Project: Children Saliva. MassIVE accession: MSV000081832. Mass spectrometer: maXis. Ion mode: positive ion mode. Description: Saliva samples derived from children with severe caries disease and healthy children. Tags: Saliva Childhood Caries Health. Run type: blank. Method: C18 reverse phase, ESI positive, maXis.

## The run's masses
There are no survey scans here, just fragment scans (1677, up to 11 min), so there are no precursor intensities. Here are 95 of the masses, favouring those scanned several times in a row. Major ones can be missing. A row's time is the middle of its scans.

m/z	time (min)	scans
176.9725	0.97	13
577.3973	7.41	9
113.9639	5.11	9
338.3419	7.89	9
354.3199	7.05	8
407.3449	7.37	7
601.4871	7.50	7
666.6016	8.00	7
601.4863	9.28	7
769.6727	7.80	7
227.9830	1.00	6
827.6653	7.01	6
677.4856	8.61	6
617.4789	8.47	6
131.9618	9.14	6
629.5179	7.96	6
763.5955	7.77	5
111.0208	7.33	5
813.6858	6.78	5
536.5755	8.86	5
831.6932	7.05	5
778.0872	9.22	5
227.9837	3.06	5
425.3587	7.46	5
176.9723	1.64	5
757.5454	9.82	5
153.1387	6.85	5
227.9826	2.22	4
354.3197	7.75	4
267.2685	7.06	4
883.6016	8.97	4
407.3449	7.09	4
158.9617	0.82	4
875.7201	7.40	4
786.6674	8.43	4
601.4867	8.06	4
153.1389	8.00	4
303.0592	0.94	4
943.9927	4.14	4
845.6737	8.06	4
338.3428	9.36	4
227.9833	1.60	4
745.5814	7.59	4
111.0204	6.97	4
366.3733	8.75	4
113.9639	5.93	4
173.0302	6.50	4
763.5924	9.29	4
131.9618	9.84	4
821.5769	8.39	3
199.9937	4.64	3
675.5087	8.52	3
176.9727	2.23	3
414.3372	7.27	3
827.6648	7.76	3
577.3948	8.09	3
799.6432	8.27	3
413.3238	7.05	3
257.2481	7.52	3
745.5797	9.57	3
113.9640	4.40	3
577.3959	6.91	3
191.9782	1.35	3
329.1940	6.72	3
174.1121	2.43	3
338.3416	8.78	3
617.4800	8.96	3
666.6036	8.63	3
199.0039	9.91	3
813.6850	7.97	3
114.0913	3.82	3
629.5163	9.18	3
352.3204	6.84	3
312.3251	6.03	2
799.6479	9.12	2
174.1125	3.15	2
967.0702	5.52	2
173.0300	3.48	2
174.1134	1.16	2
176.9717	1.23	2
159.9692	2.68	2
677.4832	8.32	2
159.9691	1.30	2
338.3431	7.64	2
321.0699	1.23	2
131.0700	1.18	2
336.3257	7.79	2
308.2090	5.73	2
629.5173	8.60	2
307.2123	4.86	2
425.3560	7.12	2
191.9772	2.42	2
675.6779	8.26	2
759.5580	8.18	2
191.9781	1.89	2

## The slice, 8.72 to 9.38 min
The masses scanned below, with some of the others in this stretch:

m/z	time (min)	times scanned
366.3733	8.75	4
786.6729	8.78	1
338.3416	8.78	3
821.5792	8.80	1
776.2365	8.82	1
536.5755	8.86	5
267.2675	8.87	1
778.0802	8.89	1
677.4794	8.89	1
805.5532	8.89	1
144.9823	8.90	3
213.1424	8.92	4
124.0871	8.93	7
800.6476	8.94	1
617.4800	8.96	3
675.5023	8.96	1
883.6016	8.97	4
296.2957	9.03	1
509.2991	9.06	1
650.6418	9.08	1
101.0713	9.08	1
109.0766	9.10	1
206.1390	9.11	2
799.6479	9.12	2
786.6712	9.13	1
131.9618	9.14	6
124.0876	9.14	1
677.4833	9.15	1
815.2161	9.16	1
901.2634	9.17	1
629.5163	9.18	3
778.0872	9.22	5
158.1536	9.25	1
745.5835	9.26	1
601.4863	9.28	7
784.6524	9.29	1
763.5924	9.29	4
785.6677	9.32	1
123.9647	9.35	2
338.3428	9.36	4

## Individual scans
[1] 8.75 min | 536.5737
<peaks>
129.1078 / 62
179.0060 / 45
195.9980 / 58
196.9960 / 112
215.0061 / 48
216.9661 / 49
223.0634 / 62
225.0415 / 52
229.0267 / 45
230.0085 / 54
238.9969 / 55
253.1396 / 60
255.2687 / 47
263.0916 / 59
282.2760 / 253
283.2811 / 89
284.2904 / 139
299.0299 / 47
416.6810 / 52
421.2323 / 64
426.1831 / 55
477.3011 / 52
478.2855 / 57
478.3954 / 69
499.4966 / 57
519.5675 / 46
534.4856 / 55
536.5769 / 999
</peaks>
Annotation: Tentative composition C36H74NO+. This scan alone may not settle the call.

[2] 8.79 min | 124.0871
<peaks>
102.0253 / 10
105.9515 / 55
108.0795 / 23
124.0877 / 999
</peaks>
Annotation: Tentative composition C6H10N3+.

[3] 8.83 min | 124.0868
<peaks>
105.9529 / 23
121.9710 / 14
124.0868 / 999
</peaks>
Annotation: Tentative composition C6H10N3+. This scan alone may not settle the call.

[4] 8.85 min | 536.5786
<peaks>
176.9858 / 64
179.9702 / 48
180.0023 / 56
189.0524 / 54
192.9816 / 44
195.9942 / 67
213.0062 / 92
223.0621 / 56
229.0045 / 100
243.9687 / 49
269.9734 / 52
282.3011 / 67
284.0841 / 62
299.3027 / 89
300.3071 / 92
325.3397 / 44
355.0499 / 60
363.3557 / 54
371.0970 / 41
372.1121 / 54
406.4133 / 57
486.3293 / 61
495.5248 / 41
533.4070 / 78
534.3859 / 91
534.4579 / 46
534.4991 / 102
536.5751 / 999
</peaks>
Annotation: Tentative composition C36H74NO+. This scan alone may not settle the call.

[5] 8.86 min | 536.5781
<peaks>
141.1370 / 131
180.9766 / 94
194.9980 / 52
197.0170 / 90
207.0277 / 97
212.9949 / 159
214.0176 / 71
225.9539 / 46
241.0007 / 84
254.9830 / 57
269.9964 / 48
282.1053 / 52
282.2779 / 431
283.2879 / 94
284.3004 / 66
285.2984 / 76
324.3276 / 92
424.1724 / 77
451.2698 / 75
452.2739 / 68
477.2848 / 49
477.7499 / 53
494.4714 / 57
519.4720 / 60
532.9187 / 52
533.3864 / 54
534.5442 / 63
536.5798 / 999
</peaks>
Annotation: Tentative composition C36H74NO+.

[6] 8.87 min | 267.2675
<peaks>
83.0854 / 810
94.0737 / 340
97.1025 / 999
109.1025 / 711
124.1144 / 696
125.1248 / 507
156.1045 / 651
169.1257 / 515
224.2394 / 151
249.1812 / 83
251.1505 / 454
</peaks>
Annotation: Tentative composition C18H35O+.

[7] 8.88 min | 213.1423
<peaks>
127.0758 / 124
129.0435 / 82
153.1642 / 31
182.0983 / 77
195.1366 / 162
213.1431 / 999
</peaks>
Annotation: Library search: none. Formula: undetermined.

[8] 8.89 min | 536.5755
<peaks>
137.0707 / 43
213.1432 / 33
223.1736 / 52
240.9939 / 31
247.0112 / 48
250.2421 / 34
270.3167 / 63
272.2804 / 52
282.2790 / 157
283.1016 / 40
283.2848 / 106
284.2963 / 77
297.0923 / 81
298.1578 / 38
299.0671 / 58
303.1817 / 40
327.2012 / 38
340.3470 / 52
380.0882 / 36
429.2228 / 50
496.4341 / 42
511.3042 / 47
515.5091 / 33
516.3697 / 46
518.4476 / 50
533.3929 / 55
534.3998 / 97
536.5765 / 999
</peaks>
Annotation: Tentative composition C36H74NO+.

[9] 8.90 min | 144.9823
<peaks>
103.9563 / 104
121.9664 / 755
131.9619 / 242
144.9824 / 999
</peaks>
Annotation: Likely iron adduct ion: FeC3H7NO2+. This scan alone may not settle the call. (p = 0.80)

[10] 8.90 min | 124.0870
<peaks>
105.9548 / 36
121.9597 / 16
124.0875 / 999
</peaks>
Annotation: Tentative composition C6H10N3+. This scan alone may not settle the call.

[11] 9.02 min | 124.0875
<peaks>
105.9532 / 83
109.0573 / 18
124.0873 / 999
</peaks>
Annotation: Tentative composition C6H10N3+. This scan alone may not settle the call.

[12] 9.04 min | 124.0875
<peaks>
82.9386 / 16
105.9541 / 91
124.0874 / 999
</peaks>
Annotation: Tentative composition C6H10N3+. This scan alone may not settle the call.

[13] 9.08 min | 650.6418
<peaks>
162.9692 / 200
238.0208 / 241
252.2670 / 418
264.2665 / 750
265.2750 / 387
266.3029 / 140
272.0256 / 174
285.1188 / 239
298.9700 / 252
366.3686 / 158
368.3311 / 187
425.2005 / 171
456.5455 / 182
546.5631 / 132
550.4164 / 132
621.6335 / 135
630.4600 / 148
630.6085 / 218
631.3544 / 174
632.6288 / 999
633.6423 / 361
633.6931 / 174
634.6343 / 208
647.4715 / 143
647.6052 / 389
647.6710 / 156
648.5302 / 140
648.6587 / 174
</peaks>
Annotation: Tentative composition C42H84NO3+.

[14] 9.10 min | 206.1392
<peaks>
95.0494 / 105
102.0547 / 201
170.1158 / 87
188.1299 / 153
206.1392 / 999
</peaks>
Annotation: C9H20NO4+; most likely C9H19NO4 as [M+H]+. No structure assigned. (p = 0.90).
Structure candidates for C9H19NO4 [M+H]+, most likely first: Dexpanthenol, CC(C)(CO)C(O)C(=O)NCCCO: 0.32 | something else: 0.68
Peak formulas, by exact mass: 95.0494 = C6H7O+ | 102.0547 = C4H8NO2+ | 206.1392 = C9H20NO4+ precursor

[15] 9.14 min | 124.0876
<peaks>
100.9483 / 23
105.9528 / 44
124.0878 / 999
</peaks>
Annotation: Tentative composition C6H10N3+. This scan alone may not settle the call.

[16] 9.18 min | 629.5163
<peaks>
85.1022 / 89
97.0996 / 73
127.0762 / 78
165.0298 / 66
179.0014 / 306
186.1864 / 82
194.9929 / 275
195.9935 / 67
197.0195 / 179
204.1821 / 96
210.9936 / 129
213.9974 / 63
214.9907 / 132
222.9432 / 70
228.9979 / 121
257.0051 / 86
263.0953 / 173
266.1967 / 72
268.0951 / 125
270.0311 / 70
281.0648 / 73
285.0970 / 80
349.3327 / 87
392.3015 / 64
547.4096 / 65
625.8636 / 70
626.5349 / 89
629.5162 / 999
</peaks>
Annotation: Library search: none. Formula: undetermined.

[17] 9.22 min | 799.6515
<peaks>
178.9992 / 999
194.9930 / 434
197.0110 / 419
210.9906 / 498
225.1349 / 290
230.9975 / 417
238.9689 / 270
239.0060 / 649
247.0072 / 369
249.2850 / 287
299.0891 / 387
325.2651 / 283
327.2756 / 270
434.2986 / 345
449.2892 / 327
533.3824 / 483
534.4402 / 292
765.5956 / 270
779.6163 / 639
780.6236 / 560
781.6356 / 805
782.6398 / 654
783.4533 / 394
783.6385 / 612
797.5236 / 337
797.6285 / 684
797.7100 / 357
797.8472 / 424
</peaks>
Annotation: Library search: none. Formula: undetermined. Neutral losses: H2O to 781.6356.

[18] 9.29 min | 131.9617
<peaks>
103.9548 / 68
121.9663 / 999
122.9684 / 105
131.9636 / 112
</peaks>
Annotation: Likely inorganic or metal-containing ion. (p = 0.80)

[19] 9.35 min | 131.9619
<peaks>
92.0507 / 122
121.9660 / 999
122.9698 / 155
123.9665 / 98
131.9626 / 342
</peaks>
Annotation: Likely inorganic or metal-containing ion. This scan alone may not settle the call. (p = 0.77)

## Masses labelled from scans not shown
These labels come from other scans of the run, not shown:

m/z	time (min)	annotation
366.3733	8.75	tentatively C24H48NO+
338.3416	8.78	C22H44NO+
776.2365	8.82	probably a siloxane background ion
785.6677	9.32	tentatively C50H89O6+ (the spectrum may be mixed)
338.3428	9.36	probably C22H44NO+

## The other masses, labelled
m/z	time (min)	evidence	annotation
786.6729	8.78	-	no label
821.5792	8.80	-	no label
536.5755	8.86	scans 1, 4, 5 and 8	tentatively C36H74NO+
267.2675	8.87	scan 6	tentatively C18H35O+
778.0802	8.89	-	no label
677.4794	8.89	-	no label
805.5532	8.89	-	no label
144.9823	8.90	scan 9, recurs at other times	probably an iron adduct ion (perhaps background, or a peak's tail)
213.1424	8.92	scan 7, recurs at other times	no label (perhaps background, or a peak's tail)
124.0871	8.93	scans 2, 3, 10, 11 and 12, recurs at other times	tentatively C6H10N3+ (perhaps background, or a peak's tail)
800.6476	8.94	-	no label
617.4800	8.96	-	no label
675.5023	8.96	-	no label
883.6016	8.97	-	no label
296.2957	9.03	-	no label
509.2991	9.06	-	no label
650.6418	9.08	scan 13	tentatively C42H84NO3+
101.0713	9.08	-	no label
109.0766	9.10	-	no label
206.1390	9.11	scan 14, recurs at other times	probably C9H19NO4 [M+H]+ (perhaps background, or a peak's tail)
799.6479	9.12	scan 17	no label
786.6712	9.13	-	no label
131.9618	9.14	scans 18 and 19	probably an inorganic or metal-containing ion
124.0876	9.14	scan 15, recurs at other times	tentatively C6H10N3+ (perhaps background, or a peak's tail)
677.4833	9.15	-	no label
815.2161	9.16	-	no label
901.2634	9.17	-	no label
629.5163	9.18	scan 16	no label
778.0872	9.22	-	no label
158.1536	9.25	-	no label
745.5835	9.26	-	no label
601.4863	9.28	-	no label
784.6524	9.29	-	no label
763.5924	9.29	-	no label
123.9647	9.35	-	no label